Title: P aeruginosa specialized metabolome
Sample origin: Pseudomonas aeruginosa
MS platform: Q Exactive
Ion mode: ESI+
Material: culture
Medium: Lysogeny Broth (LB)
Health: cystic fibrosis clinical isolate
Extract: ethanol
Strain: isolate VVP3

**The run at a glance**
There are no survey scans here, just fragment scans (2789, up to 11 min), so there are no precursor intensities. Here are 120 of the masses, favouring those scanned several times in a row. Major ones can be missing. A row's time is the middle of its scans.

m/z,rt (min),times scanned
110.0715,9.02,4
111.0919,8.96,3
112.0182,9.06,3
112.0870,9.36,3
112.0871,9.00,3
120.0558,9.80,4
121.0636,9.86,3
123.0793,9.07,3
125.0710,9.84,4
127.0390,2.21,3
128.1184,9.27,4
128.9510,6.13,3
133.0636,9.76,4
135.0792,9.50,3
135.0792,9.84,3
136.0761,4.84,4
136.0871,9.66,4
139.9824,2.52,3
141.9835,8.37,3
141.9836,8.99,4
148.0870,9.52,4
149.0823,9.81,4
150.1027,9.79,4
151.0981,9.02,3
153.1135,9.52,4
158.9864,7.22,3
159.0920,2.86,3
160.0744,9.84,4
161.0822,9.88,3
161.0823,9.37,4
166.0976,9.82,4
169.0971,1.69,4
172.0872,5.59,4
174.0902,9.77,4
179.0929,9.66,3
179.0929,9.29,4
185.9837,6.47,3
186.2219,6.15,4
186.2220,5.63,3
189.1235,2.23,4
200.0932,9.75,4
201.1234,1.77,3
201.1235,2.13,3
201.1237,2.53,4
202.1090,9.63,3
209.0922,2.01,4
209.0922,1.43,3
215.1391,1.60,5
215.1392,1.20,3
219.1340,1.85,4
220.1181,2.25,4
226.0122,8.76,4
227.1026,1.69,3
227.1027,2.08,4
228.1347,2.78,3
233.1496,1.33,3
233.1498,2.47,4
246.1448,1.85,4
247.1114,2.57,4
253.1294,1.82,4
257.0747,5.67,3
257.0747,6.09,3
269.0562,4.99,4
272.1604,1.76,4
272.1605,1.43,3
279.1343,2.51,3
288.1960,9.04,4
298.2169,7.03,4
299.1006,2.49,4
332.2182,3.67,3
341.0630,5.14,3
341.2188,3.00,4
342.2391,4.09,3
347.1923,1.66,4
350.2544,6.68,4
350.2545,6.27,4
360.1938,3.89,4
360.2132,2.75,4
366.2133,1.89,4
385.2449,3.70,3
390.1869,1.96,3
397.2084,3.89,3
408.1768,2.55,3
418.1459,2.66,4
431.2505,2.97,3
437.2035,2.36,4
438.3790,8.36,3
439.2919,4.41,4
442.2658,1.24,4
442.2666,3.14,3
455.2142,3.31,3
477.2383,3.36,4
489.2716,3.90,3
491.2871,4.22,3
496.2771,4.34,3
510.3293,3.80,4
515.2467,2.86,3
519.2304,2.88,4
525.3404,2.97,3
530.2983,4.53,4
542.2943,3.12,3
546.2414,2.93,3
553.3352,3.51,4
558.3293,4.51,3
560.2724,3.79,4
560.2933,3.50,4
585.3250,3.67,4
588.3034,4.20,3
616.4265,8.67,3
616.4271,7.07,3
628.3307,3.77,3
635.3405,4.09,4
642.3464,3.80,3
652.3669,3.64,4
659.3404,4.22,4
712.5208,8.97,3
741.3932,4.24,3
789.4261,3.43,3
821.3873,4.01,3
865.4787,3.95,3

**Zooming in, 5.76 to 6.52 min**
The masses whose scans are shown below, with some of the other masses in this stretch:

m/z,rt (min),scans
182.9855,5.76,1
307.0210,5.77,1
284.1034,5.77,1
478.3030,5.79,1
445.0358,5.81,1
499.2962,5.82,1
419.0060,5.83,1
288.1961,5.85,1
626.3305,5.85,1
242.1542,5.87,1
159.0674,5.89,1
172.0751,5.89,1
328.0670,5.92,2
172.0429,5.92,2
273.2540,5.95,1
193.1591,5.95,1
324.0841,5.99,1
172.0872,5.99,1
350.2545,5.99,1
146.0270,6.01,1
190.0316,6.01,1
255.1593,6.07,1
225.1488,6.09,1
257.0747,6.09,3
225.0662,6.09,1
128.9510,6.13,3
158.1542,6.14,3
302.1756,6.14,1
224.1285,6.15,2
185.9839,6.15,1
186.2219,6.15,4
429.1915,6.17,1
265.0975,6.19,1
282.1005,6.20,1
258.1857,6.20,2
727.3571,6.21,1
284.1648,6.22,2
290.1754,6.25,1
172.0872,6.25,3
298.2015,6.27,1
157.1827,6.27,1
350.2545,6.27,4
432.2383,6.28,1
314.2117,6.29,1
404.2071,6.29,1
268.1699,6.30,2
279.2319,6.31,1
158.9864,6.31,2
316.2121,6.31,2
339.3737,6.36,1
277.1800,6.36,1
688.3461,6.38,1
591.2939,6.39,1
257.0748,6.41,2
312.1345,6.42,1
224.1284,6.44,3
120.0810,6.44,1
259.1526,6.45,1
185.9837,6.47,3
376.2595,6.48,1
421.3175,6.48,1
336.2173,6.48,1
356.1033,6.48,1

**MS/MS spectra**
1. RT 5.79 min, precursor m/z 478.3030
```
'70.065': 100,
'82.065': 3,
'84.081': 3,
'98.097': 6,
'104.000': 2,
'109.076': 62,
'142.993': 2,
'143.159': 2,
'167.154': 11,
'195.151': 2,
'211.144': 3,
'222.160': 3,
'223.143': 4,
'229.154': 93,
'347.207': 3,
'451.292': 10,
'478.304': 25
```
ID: Tentative formulas, best first: C24H40N5O5+, score 0.22. Neutral losses: HCN to 451.292. Low-mass fragments fit 167.154 C10H19N2+, 109.076 C6H9N2+, 98.097 C6H12N+, 70.065 C4H8N+.

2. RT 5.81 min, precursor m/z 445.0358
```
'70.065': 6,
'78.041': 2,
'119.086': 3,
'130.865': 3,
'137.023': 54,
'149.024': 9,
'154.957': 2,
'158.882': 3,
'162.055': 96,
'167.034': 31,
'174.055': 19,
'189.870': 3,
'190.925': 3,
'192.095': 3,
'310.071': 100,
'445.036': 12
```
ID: Tentative formulas, best first: C14H18N2NaO9S2+, score 0.12. Low-mass fragments fit 70.065 C4H8N+.

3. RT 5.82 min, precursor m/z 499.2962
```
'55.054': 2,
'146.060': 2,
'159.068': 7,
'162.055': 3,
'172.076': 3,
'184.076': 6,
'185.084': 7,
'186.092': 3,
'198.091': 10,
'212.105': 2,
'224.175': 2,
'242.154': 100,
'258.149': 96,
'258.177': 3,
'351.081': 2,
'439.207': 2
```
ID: Tentative composition C32H39N2O3+. Estimated probability 0.65.
Fragment ions: 258.149 C16H20NO2+; 242.154 C16H20NO+; 198.091 C13H12NO+; 184.076 C12H10NO+

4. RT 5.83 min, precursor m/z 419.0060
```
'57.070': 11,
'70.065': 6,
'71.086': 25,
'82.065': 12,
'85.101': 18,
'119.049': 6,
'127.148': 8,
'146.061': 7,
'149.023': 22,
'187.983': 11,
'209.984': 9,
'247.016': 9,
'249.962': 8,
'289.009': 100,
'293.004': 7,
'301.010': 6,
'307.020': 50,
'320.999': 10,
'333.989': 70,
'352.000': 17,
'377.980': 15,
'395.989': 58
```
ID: Low-mass fragments fit 127.148 C9H19+, 85.101 C6H13+, 82.065 C5H8N+, 71.086 C5H11+, 70.065 C4H8N+, 57.070 C4H9+.

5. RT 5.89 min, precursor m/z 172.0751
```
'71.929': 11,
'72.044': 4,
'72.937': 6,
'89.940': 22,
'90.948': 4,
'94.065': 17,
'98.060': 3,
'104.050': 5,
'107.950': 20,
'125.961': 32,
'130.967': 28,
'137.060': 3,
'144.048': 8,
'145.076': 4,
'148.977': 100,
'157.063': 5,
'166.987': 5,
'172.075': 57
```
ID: Tentative composition C11H10NO+. May be an in-source fragment.

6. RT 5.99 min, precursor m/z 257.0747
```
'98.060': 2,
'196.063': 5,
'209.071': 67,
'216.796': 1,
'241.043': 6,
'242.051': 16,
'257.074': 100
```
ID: C14H13N2OS+; most likely C14H12N2OS as [M+H]+. No structure assigned. Estimated probability 0.98.
Fragment ions: 257.074 C14H13N2OS+ (precursor); 242.051 C13H10N2OS+•; 241.043 C13H9N2OS+; 209.071 C13H9N2O+

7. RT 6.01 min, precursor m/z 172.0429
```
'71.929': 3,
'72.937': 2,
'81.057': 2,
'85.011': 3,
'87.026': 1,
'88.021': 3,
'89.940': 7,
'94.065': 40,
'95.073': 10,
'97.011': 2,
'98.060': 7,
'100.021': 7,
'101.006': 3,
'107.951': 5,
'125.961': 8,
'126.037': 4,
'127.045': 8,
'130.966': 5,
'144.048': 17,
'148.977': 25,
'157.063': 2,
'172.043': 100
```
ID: Ion formula C7H10NO2S+; adduct and structure open. Estimated probability 0.97.
Fragment ions: 172.043 C7H10NO2S+ (precursor); 144.048 C6H10NOS+; 126.037 C6H8NS+; 101.006 C4H5OS+; 100.021 C4H6NS+; 98.060 C5H8NO+; 97.011 C5H5S+; 94.065 C6H8N+; 88.021 C3H6NS+; 85.011 C4H5S+

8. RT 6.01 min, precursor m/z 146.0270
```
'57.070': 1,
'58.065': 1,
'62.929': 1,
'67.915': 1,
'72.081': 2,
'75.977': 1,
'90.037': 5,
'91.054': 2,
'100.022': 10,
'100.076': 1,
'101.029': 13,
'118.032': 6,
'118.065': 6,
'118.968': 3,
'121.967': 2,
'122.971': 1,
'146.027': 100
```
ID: Tentative composition C5H8NO2S+. This spectrum alone may not be enough to confirm it. Estimated probability 0.83.
Ranked candidates: 2-methylidene-1,3-thiazolidine-4-carboxylic acid, C=C1NC(C(=O)O)CS1 as [M+H]+: 22%; N-acetyl-l-cysteine, CC(=O)NC(CS)C(=O)O as [M+H-H2O]+: 3%; not listed: 75%
Fragment ions: 146.027 C5H8NO2S+ (precursor); 118.032 C4H8NOS+; 100.022 C4H6NS+; 90.037 C3H8NS+; 58.065 C3H8N+

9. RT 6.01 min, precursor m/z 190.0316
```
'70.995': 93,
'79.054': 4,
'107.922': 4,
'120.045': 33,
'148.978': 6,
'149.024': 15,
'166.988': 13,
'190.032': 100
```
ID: Tentative composition C10H8NOS+. This scan alone may not settle the call. Estimated probability 0.51.
Ranked candidates for C10H9NO2S [M+H-H2O]+: Aeruginol, OCc1csc(-c2ccccc2O)n1: 35%; not listed: 65%
Fragment ions: 190.032 C10H8NOS+ (precursor); 120.045 C7H6NO+; 70.995 C3H3S+

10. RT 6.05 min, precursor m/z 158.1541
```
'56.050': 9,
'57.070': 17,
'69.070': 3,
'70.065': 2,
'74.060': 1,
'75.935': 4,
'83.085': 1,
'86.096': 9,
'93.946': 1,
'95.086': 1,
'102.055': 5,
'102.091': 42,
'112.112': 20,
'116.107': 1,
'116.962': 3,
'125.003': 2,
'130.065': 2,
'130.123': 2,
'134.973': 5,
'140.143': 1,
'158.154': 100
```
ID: C9H20NO+; most likely C9H19NO as [M+H]+. No structure assigned. Estimated probability 0.90.
Fragment ions: 158.154 C9H20NO+ (precursor); 130.123 C7H16NO+; 112.112 C7H14N+; 102.091 C5H12NO+; 86.096 C5H12N+; 69.070 C5H9+; 57.070 C4H9+; 56.050 C3H6N+

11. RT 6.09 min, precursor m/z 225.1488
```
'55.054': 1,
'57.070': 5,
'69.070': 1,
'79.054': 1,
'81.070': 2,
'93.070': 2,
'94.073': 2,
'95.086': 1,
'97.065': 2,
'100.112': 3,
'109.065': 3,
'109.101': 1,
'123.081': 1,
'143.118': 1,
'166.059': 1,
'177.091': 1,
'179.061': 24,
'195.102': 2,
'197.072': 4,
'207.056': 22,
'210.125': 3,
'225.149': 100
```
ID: Tentative composition C13H21O3+. This spectrum alone may not be enough to confirm it.

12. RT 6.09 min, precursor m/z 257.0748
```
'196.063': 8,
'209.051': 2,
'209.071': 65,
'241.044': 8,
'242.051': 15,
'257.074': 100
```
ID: C14H13N2OS+; most likely C14H12N2OS as [M+H]+. No structure assigned. Estimated probability 0.98.
Fragment ions: 257.074 C14H13N2OS+ (precursor); 242.051 C13H10N2OS+•; 241.044 C13H9N2OS+; 209.071 C13H9N2O+; 196.063 C12H8N2O+•

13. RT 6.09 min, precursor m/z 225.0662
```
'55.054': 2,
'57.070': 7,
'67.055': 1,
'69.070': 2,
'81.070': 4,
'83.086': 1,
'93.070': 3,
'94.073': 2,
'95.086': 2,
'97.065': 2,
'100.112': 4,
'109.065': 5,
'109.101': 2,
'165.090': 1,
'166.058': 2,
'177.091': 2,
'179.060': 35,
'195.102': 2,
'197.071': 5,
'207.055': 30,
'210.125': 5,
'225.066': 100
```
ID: Tentatively phenazine-1-carboxylic acid, O=C(O)c1cccc2nc3ccccc3nc12 (C13H8N2O2, [M+H]+). This spectrum alone may not be enough to confirm it. Estimated probability 0.63.
Ranked candidates for C13H8N2O2 [M+H]+: phenazine-1-carboxylic acid, O=C(O)c1cccc2nc3ccccc3nc12: 63%; not listed: 37%
Fragment ions: 225.066 C13H9N2O2+ (precursor); 207.055 C13H7N2O+; 197.071 C12H9N2O+; 179.060 C12H7N2+

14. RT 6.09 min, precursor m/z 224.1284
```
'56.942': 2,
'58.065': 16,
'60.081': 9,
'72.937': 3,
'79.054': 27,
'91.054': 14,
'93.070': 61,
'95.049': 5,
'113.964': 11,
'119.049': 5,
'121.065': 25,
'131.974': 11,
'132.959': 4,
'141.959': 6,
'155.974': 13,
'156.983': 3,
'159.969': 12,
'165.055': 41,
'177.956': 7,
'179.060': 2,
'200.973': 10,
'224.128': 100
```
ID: Ion formula C12H18NO3+; adduct and structure open. Estimated probability 1.00.
Fragment ions: 224.128 C12H18NO3+ (precursor); 165.055 C9H9O3+; 121.065 C8H9O+; 119.049 C8H7O+; 95.049 C6H7O+; 93.070 C7H9+; 91.054 C7H7+; 79.054 C6H7+; 60.081 C3H10N+; 58.065 C3H8N+

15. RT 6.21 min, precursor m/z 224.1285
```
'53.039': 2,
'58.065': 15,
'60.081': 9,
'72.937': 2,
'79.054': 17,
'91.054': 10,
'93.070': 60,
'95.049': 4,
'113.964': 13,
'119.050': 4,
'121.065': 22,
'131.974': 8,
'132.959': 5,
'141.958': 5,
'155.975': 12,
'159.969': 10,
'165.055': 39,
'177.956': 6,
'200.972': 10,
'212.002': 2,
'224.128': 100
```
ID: Ion formula C12H18NO3+; adduct and structure open. Estimated probability 1.00.
Fragment ions: 224.128 C12H18NO3+ (precursor); 165.055 C9H9O3+; 121.065 C8H9O+; 119.050 C8H7O+; 95.049 C6H7O+; 93.070 C7H9+; 91.054 C7H7+; 79.054 C6H7+; 60.081 C3H10N+; 58.065 C3H8N+

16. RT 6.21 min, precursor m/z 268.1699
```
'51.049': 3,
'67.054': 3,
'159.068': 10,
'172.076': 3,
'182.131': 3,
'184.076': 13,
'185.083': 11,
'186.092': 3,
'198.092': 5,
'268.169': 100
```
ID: Formula only (level 4): C18H21NO, [M+H]+.
Fragment ions: 268.169 C18H22NO+ (precursor); 198.092 C13H12NO+; 186.092 C12H12NO+; 185.083 C12H11NO+•; 184.076 C12H10NO+; 172.076 C11H10NO+; 159.068 C10H9NO+•; 67.054 C5H7+

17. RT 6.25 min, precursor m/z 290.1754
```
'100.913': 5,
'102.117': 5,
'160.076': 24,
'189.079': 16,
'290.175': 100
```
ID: Tentative composition C17H24NO3+. Estimated probability 0.90.
Fragment ions: 290.175 C17H24NO3+ (precursor); 189.079 C11H11NO2+•; 160.076 C10H10NO+

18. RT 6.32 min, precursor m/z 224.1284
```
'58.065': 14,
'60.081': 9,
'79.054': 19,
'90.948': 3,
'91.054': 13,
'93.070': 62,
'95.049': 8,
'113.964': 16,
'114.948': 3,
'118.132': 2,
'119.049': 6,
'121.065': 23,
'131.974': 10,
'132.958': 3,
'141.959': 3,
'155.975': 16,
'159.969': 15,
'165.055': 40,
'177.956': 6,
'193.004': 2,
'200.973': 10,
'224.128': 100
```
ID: Ion formula C12H18NO3+; adduct and structure open. Estimated probability 1.00.
Fragment ions: 224.128 C12H18NO3+ (precursor); 165.055 C9H9O3+; 121.065 C8H9O+; 119.049 C8H7O+; 95.049 C6H7O+; 93.070 C7H9+; 91.054 C7H7+; 79.054 C6H7+; 60.081 C3H10N+; 58.065 C3H8N+

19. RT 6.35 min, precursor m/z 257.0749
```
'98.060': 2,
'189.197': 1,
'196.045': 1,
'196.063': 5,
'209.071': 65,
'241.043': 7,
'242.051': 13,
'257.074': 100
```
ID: C14H13N2OS+; most likely C14H12N2OS as [M+H]+. No structure assigned. Estimated probability 0.98.
Fragment ions: 257.074 C14H13N2OS+ (precursor); 242.051 C13H10N2OS+•; 241.043 C13H9N2OS+; 209.071 C13H9N2O+

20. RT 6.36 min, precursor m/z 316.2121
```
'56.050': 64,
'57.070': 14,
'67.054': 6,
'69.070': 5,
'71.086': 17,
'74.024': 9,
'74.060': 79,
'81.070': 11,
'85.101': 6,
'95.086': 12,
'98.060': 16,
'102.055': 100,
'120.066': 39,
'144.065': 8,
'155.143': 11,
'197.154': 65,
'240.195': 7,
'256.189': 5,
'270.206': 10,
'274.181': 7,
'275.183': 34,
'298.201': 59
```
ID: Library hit: CCCCCCCCCC(=O)CC(=O)NC(CCO)C(=O)O; C16H29NO5; [M+H]+.
Fragment ions: 298.201 C16H28NO4+; 270.206 C15H28NO3+; 240.195 C14H26NO2+; 197.154 C12H21O2+ from *C(=O)CC(=O)CCCCCCCCC; 155.143 C10H19O+ from *C(=O)CCCCCCCCC; 144.065 C6H10NO3+; 120.066 C4H10NO3+ from *NC(CCO)C(=O)O; 102.055 C4H8NO2+; 98.060 C5H8NO+; 95.086 C7H11+; 85.101 C6H13+ from *CCCCCC; 81.070 C6H9+; 74.060 C3H8NO+; 74.024 C2H4NO2+; 71.086 C5H11+ from *CCCCC; 69.070 C5H9+; 67.054 C5H7+; 57.070 C4H9+ from *CCCC; 56.050 C3H6N+

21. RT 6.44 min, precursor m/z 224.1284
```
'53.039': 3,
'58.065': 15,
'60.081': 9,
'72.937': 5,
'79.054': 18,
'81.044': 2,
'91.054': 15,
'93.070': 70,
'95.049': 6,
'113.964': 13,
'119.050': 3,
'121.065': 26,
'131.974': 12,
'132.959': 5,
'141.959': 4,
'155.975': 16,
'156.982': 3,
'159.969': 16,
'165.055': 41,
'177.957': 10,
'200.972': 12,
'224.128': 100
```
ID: Ion formula C12H18NO3+; adduct and structure open. Estimated probability 1.00.
Fragment ions: 224.128 C12H18NO3+ (precursor); 165.055 C9H9O3+; 121.065 C8H9O+; 119.050 C8H7O+; 95.049 C6H7O+; 93.070 C7H9+; 91.054 C7H7+; 79.054 C6H7+; 60.081 C3H10N+; 58.065 C3H8N+

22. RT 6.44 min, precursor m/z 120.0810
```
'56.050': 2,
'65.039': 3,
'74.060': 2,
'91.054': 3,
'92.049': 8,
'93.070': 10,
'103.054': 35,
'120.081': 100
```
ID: Ion formula C8H10N+; adduct and structure open. Estimated probability 1.00.
Fragment ions: 120.081 C8H10N+ (precursor); 103.054 C8H7+; 93.070 C7H9+; 92.049 C6H6N+; 91.054 C7H7+; 65.039 C5H5+; 56.050 C3H6N+

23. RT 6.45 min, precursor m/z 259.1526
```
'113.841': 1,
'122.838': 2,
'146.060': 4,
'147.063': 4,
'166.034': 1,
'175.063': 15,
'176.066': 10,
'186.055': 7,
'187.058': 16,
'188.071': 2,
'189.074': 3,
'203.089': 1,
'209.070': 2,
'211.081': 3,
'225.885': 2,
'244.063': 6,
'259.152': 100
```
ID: Ion formula C16H20NO2+; adduct and structure open. The selected precursor is its M+1 isotope peak.

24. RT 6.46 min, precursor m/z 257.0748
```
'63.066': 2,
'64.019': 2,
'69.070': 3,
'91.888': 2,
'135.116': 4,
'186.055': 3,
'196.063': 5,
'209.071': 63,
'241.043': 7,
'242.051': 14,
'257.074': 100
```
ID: C14H13N2OS+; most likely C14H12N2OS as [M+H]+. No structure assigned. Estimated probability 0.97.
Fragment ions: 257.074 C14H13N2OS+ (precursor); 242.051 C13H10N2OS+•; 241.043 C13H9N2OS+; 209.071 C13H9N2O+

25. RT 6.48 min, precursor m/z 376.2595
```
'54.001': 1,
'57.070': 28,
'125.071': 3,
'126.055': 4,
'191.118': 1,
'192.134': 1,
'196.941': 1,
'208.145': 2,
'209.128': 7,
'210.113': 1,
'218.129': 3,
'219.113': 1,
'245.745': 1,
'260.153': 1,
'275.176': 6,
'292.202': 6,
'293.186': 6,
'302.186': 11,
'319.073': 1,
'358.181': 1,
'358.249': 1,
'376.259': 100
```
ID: Ion formula C21H34N3O3+; adduct and structure open. Estimated probability 0.97.
Fragment ions: 376.259 C21H34N3O3+ (precursor); 358.249 C21H32N3O2+; 302.186 C17H24N3O2+; 293.186 C16H25N2O3+; 292.202 C16H26N3O2+; 275.176 C16H23N2O2+; 218.129 C12H16N3O+; 209.128 C11H17N2O2+; 208.145 C11H18N3O+; 126.055 C6H8NO2+; 125.071 C6H9N2O+; 57.070 C4H9+

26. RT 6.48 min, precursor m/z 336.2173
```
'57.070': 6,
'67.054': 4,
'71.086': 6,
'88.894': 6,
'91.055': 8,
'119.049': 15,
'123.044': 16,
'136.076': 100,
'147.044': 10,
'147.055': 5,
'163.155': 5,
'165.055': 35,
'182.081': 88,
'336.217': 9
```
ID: Level 2: C10:0 N-Acyl Tyrosine | C19H29NO4 | [M+H]+ | CCCCCCCCCC(=O)NC(Cc1ccc(O)cc1)C(=O)O.
Fragment ions: 336.217 C19H30NO4+ (precursor); 182.081 C9H12NO3+ from *NC(Cc1ccc(O)cc1)C(=O)O; 165.055 C9H9O3+ from *C(Cc1ccc(O)cc1)C(=O)O; 147.044 C9H7O2+; 136.076 C8H10NO+ tyrosine immonium; 123.044 C7H7O2+; 119.049 C8H7O+; 91.055 C7H7+ benzyl/tropylium; 71.086 C5H11+ from *CCCCC; 67.054 C5H7+; 57.070 C4H9+ from *CCCC

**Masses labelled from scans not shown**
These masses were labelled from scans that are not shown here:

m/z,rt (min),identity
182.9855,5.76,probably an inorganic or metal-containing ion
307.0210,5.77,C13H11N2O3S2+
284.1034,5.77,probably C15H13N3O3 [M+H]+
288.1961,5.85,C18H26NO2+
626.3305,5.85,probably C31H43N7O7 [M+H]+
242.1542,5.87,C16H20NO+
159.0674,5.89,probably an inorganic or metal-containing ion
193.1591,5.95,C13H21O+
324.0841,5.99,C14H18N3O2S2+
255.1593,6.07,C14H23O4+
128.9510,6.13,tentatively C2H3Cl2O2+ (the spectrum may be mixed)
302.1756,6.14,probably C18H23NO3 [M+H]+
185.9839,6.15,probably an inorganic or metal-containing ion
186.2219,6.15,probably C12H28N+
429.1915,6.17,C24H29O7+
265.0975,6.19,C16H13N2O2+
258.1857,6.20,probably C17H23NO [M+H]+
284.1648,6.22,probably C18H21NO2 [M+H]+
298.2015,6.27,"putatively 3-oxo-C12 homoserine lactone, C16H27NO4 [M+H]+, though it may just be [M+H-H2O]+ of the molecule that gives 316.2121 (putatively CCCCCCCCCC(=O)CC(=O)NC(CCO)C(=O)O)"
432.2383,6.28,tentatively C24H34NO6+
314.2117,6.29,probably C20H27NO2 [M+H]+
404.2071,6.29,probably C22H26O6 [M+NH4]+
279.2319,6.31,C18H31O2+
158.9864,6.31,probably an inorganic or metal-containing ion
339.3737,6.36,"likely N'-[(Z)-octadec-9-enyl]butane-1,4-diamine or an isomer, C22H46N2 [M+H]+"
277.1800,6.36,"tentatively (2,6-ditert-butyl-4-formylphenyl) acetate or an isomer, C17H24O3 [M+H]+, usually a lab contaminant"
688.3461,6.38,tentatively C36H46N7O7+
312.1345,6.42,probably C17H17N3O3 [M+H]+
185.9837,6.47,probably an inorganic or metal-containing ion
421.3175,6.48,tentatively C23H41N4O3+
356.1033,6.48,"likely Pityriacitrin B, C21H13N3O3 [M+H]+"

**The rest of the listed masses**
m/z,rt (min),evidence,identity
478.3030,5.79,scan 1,unknown
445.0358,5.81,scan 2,unknown
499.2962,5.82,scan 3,tentatively C32H39N2O3+
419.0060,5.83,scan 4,unknown
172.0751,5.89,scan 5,tentatively C11H10NO+
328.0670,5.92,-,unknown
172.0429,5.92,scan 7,C7H10NO2S+
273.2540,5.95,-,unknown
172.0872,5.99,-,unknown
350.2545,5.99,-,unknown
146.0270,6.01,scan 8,tentatively C5H8NO2S+
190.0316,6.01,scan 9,tentatively C10H8NOS+
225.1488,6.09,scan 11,tentatively C13H21O3+
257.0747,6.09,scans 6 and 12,probably C14H12N2OS [M+H]+
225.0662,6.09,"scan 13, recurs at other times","tentatively phenazine-1-carboxylic acid, C13H8N2O2 [M+H]+ (perhaps background, or a peak's tail)"
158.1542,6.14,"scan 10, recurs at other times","probably C9H19NO [M+H]+ (perhaps background, or a peak's tail)"
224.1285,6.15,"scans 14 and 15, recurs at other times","C12H18NO3+ (perhaps background, or a peak's tail)"
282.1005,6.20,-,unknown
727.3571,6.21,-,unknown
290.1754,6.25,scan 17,tentatively C17H24NO3+
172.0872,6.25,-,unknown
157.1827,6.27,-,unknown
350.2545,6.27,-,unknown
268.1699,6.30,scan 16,probably C18H21NO [M+H]+
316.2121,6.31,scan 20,"putatively CCCCCCCCCC(=O)CC(=O)NC(CCO)C(=O)O, C16H29NO5 [M+H]+"
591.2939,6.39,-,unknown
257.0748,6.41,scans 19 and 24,probably C14H12N2OS [M+H]+
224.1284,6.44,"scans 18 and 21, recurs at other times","C12H18NO3+ (perhaps background, or a peak's tail)"
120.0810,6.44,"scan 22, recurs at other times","C8H10N+ (perhaps background, or a peak's tail)"
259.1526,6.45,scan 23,perhaps an isotope peak of C16H20NO2+
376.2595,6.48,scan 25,C21H34N3O3+
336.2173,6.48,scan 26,"putatively C10:0 N-Acyl Tyrosine, C19H29NO4 [M+H]+"